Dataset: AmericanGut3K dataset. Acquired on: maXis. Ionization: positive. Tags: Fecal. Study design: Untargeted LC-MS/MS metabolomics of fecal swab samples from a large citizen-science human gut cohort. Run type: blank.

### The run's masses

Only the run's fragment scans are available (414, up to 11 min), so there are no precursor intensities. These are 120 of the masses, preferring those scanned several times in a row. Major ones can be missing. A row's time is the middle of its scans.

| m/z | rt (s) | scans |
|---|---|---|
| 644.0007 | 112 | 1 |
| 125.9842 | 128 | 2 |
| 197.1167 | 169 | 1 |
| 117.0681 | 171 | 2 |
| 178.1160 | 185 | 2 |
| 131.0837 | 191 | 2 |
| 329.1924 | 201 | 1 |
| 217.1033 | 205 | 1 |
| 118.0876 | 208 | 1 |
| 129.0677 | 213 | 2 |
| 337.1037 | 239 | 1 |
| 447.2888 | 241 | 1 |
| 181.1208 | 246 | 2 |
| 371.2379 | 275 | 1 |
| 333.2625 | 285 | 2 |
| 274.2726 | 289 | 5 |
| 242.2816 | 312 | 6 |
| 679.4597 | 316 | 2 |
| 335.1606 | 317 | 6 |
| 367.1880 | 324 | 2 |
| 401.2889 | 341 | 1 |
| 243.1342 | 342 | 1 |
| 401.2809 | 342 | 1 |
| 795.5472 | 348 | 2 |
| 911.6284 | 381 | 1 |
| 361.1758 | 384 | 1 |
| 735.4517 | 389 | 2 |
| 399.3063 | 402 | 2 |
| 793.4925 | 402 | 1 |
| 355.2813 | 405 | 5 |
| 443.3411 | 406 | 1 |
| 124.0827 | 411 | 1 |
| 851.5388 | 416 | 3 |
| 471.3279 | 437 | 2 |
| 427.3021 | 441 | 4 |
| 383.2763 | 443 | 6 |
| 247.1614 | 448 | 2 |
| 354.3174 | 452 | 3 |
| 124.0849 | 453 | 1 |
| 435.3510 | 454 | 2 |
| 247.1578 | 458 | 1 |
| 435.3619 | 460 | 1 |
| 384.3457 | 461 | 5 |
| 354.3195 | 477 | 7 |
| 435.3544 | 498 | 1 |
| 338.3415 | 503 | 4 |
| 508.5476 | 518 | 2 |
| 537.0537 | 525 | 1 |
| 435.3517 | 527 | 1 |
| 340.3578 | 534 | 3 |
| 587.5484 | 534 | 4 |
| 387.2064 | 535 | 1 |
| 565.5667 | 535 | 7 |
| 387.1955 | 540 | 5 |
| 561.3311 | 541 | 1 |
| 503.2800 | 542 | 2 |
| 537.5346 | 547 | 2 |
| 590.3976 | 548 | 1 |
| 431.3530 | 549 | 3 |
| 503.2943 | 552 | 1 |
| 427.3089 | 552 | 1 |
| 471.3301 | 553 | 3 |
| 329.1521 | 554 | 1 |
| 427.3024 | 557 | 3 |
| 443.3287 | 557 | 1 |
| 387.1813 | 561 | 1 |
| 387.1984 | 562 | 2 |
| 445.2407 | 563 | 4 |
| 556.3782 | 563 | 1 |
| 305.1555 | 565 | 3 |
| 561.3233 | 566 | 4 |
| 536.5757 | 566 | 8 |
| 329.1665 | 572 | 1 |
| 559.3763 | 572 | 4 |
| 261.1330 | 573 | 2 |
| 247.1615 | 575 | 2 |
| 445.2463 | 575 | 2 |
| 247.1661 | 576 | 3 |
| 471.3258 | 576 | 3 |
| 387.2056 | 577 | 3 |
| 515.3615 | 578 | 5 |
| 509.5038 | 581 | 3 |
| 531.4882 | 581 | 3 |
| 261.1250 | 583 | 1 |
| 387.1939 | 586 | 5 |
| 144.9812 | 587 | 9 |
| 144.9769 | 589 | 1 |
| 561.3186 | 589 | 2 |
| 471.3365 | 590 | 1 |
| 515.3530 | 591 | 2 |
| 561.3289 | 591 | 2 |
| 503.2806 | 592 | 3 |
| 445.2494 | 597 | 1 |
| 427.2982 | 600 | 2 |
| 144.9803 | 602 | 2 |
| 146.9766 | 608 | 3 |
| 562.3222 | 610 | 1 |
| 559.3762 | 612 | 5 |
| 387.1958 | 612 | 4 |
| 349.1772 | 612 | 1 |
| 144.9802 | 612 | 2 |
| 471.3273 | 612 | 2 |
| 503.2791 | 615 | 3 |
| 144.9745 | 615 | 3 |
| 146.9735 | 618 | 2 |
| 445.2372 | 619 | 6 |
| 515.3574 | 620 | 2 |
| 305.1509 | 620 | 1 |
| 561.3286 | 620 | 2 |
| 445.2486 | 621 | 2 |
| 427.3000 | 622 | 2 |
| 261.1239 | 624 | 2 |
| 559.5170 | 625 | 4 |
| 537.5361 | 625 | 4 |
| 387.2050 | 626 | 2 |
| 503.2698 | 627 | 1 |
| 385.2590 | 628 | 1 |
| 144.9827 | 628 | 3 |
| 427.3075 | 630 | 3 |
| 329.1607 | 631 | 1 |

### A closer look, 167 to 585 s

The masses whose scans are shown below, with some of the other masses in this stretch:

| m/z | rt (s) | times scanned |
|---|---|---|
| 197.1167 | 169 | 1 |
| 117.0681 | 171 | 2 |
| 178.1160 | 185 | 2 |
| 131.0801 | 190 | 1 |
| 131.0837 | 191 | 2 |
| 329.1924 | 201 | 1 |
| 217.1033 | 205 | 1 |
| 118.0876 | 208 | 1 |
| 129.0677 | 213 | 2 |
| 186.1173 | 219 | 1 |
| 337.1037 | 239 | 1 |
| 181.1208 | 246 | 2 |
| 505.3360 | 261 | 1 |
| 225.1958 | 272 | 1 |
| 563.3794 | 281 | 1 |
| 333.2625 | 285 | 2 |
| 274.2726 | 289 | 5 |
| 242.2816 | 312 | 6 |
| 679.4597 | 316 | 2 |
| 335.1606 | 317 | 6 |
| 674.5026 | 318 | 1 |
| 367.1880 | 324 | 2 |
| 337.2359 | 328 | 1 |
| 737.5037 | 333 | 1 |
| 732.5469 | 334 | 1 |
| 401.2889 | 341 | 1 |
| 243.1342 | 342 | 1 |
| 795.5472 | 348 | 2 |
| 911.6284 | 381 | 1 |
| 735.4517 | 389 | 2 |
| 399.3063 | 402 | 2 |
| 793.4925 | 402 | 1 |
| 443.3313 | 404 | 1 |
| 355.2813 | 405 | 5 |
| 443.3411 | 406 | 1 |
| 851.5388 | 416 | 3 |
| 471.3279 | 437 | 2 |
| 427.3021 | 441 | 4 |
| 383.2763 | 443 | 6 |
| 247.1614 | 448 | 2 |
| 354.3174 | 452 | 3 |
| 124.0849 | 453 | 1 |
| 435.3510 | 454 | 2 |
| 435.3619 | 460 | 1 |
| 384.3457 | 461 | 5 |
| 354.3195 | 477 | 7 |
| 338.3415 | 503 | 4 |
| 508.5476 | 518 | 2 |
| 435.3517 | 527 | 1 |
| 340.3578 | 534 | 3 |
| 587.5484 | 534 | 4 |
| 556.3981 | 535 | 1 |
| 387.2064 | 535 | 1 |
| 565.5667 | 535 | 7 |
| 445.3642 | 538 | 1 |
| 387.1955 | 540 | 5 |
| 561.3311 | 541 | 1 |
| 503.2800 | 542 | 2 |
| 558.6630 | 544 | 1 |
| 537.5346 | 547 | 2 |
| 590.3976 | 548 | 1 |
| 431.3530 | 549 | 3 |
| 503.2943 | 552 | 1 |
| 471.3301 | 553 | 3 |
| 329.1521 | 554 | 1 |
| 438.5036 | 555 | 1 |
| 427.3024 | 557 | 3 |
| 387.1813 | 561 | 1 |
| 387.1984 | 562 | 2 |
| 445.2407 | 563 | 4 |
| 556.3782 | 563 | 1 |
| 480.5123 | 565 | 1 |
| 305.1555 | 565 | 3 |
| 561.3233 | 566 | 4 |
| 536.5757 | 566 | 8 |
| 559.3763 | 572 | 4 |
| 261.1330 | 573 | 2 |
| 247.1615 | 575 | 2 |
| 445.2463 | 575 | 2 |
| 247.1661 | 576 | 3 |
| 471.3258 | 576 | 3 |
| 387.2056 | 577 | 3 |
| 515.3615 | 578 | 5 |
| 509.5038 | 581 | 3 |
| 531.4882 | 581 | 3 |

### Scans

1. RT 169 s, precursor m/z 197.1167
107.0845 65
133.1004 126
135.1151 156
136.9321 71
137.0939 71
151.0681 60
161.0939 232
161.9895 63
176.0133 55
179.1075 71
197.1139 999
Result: Mass differences fit CH2O2 + H2O to 133.1004. Small ions: 133.1004 C10H13+, 107.0845 C8H11+.

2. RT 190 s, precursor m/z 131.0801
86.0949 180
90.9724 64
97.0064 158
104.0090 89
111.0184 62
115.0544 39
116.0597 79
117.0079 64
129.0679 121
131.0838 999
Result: Unassigned.

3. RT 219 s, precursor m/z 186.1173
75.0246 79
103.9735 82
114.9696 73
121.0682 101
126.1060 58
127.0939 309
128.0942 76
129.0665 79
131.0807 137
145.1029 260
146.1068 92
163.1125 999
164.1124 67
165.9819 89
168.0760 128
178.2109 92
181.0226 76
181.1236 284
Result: Unassigned.

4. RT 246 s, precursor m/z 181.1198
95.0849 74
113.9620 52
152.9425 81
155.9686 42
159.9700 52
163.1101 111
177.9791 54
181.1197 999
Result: Likely formula C9H18O2 ([M+Na]+, ion C9H18NaO2+).

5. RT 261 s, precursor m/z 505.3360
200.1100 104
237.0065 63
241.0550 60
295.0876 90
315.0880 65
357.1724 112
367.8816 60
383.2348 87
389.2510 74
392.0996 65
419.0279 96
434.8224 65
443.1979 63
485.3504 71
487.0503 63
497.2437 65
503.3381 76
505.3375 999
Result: Best ion formula, uncertain: C26H49O9+. This scan alone may not settle the call.

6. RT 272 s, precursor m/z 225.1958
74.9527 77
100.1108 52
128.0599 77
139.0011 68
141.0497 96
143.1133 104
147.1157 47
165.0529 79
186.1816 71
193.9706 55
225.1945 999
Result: Best ion formula, uncertain: C13H25N2O+.

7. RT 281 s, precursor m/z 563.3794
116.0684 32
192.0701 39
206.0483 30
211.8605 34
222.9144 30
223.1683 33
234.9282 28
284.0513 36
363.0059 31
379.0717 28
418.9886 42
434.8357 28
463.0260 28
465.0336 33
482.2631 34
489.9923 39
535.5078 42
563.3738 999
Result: Best ion formula, uncertain: C27H56NaO10+. This ion alone may not settle the call.

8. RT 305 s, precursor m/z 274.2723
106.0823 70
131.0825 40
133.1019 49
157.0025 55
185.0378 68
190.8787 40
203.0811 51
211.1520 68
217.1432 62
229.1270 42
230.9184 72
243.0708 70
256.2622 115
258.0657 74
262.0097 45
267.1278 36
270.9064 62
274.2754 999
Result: The ion is C16H36NO2+. This scan alone may not settle the call.

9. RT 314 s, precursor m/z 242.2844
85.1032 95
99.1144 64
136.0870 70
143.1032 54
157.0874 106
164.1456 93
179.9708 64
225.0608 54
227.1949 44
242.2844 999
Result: Best ion formula, uncertain: C16H36N+.

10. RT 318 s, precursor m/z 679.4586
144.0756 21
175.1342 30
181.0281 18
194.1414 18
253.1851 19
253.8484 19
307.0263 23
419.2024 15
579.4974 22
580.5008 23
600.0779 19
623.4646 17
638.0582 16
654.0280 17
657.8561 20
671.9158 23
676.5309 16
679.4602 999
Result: The ion is C33H68NaO12+. This ion alone may not settle the call.

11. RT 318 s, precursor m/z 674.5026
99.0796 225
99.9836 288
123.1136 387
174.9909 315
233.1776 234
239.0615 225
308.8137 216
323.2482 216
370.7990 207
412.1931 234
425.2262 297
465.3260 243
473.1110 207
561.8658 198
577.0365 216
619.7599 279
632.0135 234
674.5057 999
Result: The ion is C33H72NO12+. This scan alone may not settle the call. Much of the strong signal is not assigned to this ion.

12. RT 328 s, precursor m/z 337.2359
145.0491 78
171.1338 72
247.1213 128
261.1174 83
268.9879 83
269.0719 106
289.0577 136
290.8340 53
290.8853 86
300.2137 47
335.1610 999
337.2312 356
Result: Best ion formula, uncertain: C20H33O4+. This scan alone may not settle the call. Much of the strong signal is not assigned to this ion.

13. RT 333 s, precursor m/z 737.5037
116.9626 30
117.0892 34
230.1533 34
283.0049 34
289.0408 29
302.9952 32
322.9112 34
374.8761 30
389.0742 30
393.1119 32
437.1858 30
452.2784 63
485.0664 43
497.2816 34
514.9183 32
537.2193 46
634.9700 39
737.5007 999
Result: The ion is C36H74NaO13+. This ion alone may not settle the call.

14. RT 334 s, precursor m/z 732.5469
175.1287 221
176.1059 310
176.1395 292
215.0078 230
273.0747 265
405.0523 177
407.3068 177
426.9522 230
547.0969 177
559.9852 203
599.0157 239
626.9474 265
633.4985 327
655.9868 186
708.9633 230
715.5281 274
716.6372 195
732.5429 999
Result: Best ion formula, uncertain: C36H78NO13+. This scan alone may not settle the call.

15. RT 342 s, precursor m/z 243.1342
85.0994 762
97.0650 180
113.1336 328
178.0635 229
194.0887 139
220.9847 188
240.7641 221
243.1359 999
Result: Best ion formula, uncertain: C14H20NaO2+. This scan alone may not settle the call.

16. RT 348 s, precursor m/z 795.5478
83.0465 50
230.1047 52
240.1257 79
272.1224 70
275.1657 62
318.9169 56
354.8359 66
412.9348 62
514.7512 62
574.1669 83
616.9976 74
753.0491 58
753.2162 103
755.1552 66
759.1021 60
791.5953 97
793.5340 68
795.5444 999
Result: Best ion formula, uncertain: C39H80NaO14+. This ion alone may not settle the call.

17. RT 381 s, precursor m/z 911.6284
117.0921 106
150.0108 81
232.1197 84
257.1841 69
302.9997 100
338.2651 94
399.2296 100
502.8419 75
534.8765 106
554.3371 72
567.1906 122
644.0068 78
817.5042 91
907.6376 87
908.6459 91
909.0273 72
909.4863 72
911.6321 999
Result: Best ion formula, uncertain: C45H92NaO16+. This ion alone may not settle the call.

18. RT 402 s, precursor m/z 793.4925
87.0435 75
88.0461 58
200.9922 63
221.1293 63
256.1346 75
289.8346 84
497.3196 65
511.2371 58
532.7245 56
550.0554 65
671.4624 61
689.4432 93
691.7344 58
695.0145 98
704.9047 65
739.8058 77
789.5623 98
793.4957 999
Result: The ion is C38H74NaO15+. This ion alone may not settle the call.

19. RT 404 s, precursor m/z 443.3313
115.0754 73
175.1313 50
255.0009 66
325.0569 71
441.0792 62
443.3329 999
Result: Best ion formula, uncertain: C23H48NaO6+. This ion alone may not settle the call.

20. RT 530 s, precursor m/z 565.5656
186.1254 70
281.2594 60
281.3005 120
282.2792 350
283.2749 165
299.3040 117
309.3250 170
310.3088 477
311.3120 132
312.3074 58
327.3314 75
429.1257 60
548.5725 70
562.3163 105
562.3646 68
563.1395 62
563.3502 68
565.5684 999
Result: Best ion formula, uncertain: C36H73N2O2+. Estimated probability 0.82.
Annotated peaks:
  m/z 281.2594 C17H33N2O+
  m/z 282.2792 C18H36NO+
  m/z 283.2749 C17H35N2O+
  m/z 299.3040 C18H39N2O+
  m/z 309.3250 C20H41N2+
  m/z 310.3088 C20H40NO+
Structure candidates for C36H72N2O2 [M+H]+, most likely first:
  N-[2-(hexadecanoylamino)ethyl]octadecanamide, CCCCCCCCCCCCCCCCCC(=O)NCCNC(=O)CCCCCCCCCCCCCCC (0.37)
  N-[4-(hexadecanoylamino)butyl]hexadecanamide, CCCCCCCCCCCCCCCC(=O)NCCCCNC(=O)CCCCCCCCCCCCCCC (0.13)
  something else (0.50)

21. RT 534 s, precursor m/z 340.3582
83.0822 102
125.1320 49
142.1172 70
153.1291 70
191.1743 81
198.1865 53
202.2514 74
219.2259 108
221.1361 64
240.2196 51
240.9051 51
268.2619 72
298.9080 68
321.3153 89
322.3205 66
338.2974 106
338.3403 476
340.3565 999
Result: Best ion formula, uncertain: C22H46NO+. This scan alone may not settle the call.

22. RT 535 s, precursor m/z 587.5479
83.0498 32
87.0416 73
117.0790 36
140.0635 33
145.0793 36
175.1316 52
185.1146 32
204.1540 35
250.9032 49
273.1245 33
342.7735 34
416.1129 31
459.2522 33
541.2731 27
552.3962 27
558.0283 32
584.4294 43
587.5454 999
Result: The ion is C36H72N2NaO2+. This ion alone may not settle the call.

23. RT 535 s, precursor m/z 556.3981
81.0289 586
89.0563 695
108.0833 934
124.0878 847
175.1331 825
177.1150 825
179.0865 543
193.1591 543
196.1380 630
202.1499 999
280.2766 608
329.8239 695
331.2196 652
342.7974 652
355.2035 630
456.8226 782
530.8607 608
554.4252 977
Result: Best ion formula, uncertain: C34H54NO5+. This scan alone may not settle the call. Much of the strong signal is not assigned to this ion.

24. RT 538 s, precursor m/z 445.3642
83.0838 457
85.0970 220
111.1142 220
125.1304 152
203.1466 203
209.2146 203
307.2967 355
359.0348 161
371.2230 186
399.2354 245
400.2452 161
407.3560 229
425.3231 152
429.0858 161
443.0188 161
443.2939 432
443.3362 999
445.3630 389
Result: Best ion formula, uncertain: C29H49O3+. This scan alone may not settle the call.

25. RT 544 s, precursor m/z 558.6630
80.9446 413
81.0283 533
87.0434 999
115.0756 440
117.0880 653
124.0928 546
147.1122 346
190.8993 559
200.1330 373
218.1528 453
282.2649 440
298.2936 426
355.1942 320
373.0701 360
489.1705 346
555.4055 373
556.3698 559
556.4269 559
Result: Small ions: 147.1122 C6H15N2O2+, 115.0756 C6H11O2+, 87.0434 C4H7O2+.

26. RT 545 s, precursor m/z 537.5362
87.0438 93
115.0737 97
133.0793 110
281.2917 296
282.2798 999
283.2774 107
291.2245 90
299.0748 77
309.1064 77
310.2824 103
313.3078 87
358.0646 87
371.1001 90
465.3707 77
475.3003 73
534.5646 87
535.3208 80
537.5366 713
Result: Likely formula C34H68N2O2 ([M+H]+, ion C34H69N2O2+). Estimated probability 0.73.
Annotated peaks:
  m/z 87.0438 C4H7O2+
  m/z 282.2798 C18H36NO+
  m/z 313.3078 C20H41O2+
  m/z 537.5366 C34H69N2O2+ precursor
Structure candidates for C34H68N2O2 [M+H]+, most likely first:
  N-[2-(hexadecanoylamino)ethyl]hexadecanamide, CCCCCCCCCCCCCCCC(=O)NCCNC(=O)CCCCCCCCCCCCCCC (0.20)
  2-hexyl-N-[2-(2-hexyldecanoylamino)ethyl]decanamide, CCCCCCCCC(CCCCCC)C(=O)NCCNC(=O)C(CCCCCC)CCCCCCCC (0.04)
  something else (0.76)

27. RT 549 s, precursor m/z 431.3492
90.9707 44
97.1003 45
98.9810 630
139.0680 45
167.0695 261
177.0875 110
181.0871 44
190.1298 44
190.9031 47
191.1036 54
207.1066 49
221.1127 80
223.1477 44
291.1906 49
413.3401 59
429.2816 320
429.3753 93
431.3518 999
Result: Best ion formula, uncertain: C28H47O3+. This scan alone may not settle the call.

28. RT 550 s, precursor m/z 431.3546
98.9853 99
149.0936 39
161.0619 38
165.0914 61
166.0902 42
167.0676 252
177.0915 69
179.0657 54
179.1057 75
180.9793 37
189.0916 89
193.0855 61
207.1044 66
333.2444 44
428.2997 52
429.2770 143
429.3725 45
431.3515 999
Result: Best ion formula, uncertain: C28H47O3+. This scan alone may not settle the call.

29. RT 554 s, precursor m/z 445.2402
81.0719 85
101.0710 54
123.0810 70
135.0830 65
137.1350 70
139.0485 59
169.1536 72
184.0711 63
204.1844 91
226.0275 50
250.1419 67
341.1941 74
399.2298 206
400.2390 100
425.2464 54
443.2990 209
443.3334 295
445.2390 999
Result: Small ions: 123.0810 C8H11O+, 101.0710 C4H9N2O+.

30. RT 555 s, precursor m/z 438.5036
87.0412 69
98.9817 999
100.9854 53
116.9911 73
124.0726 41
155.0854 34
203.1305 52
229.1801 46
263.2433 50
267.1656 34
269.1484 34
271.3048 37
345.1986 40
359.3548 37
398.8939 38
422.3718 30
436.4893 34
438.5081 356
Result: Reads as inorganic or metal-containing ion. Estimated probability 0.80.

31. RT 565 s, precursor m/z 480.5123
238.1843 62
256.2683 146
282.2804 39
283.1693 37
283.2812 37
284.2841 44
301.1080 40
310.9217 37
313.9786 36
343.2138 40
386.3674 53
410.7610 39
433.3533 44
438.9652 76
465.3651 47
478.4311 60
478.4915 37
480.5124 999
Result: Best ion formula, uncertain: C32H66NO+. This scan alone may not settle the call.

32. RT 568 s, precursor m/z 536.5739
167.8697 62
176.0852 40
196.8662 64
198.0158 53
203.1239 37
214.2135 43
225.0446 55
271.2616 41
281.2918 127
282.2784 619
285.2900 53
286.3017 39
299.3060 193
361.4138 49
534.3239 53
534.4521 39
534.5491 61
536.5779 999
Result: Best ion formula, uncertain: C36H74NO+. This scan alone may not settle the call. Estimated probability 0.81.
Annotated peaks:
  m/z 282.2784 C18H36NO+
  m/z 536.5779 C36H74NO+ precursor
Structure candidates for C36H73NO [M+H]+, most likely first:
  N-octadecyloctadecan-1-imine oxide, CCCCCCCCCCCCCCCCCC=[N+]([O-])CCCCCCCCCCCCCCCCCC (0.10)
  N-octadecyloctadecanamide, CCCCCCCCCCCCCCCCCCNC(=O)CCCCCCCCCCCCCCCCC (0.06)
  16-methyl-N-(16-methylheptadecyl)heptadecanamide, CC(C)CCCCCCCCCCCCCCCNC(=O)CCCCCCCCCCCCCCC(C)C (0.03)
  something else (0.81)

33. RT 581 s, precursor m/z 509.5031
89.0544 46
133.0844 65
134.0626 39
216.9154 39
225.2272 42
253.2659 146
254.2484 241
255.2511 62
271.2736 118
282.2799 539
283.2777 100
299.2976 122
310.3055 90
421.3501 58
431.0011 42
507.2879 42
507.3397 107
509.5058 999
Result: Best ion formula, uncertain: C32H65N2O2+. Estimated probability 0.56.
Annotated peaks:
  m/z 254.2484 C16H32NO+
  m/z 271.2736 C16H35N2O+
  m/z 282.2799 C18H36NO+
  m/z 509.5058 C32H65N2O2+ precursor
Structure candidates for C32H64N2O2 [M+H]+, most likely first:
  N-[2-(tetradecanoylamino)ethyl]hexadecanamide, CCCCCCCCCCCCCCCC(=O)NCCNC(=O)CCCCCCCCCCCCC (0.14)
  something else (0.86)

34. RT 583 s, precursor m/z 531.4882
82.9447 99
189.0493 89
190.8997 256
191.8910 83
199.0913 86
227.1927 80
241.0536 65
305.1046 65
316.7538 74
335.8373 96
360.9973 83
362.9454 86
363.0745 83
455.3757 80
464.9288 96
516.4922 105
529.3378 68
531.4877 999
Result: Best ion formula, uncertain: C32H64N2NaO2+. This ion alone may not settle the call.

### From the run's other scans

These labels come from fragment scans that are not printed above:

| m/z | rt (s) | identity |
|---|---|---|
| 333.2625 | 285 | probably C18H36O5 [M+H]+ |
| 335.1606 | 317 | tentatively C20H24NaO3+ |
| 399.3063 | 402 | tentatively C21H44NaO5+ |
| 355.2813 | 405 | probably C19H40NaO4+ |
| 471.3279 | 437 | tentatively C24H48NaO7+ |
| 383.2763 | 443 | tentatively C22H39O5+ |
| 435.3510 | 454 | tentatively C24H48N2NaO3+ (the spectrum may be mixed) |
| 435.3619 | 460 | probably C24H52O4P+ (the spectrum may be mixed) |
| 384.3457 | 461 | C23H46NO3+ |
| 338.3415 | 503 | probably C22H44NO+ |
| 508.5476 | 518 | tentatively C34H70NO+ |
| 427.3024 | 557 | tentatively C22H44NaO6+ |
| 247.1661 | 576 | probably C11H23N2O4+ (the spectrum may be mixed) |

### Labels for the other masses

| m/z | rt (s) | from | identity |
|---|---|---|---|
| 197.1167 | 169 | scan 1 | not assigned |
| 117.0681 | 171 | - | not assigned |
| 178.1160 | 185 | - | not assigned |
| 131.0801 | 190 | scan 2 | not assigned |
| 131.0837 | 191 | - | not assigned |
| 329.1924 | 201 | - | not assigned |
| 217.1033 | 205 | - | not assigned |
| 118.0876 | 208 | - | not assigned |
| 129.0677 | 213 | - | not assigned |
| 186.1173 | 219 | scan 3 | not assigned |
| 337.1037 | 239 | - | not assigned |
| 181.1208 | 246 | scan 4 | probably C9H18O2 [M+Na]+ |
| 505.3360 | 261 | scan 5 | tentatively C26H49O9+ |
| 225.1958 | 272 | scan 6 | tentatively C13H25N2O+ |
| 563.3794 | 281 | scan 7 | tentatively C27H56NaO10+ |
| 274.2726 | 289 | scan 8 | probably C16H36NO2+ |
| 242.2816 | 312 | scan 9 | tentatively C16H36N+ |
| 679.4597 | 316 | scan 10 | probably C33H68NaO12+ |
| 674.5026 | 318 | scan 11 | probably C33H72NO12+ (the spectrum may be mixed) |
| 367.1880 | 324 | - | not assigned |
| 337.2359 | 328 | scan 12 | tentatively C20H33O4+ (the spectrum may be mixed) |
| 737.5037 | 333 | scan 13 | probably C36H74NaO13+ |
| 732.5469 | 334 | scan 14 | tentatively C36H78NO13+ |
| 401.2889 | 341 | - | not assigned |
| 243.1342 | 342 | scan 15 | tentatively C14H20NaO2+ |
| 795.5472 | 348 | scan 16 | tentatively C39H80NaO14+ |
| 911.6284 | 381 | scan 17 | tentatively C45H92NaO16+ |
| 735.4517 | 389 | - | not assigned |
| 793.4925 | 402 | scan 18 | probably C38H74NaO15+ |
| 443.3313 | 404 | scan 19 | tentatively C23H48NaO6+ |
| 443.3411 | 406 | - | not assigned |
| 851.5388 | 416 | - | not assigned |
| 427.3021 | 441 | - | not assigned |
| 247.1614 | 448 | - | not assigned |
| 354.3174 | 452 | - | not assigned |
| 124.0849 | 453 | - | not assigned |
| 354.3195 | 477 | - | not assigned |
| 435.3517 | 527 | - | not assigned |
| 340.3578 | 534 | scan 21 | tentatively C22H46NO+ |
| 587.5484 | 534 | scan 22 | probably C36H72N2NaO2+ |
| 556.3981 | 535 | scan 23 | tentatively C34H54NO5+ (the spectrum may be mixed) |
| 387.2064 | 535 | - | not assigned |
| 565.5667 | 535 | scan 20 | tentatively C36H73N2O2+ |
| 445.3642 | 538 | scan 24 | tentatively C29H49O3+ |
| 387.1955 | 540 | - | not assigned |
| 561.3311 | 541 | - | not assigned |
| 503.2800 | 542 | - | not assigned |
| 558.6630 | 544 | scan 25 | not assigned |
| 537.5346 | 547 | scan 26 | probably C34H68N2O2 [M+H]+ |
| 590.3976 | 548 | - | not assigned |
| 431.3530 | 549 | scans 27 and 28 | tentatively C28H47O3+ |
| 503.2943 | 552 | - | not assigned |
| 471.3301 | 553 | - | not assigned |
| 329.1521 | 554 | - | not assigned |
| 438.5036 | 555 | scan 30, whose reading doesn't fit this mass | not assigned |
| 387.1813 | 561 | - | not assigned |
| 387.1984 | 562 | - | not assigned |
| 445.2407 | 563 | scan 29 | not assigned |
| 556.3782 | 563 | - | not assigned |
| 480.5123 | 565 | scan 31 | tentatively C32H66NO+ |
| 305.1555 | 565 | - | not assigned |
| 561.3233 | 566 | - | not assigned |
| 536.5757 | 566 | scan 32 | tentatively C36H74NO+ |
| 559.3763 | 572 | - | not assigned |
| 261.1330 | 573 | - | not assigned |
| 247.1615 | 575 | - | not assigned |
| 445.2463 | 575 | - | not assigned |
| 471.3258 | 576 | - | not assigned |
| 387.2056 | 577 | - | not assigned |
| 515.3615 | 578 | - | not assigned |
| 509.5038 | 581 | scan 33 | tentatively C32H65N2O2+ |
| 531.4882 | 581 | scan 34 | tentatively C32H64N2NaO2+ |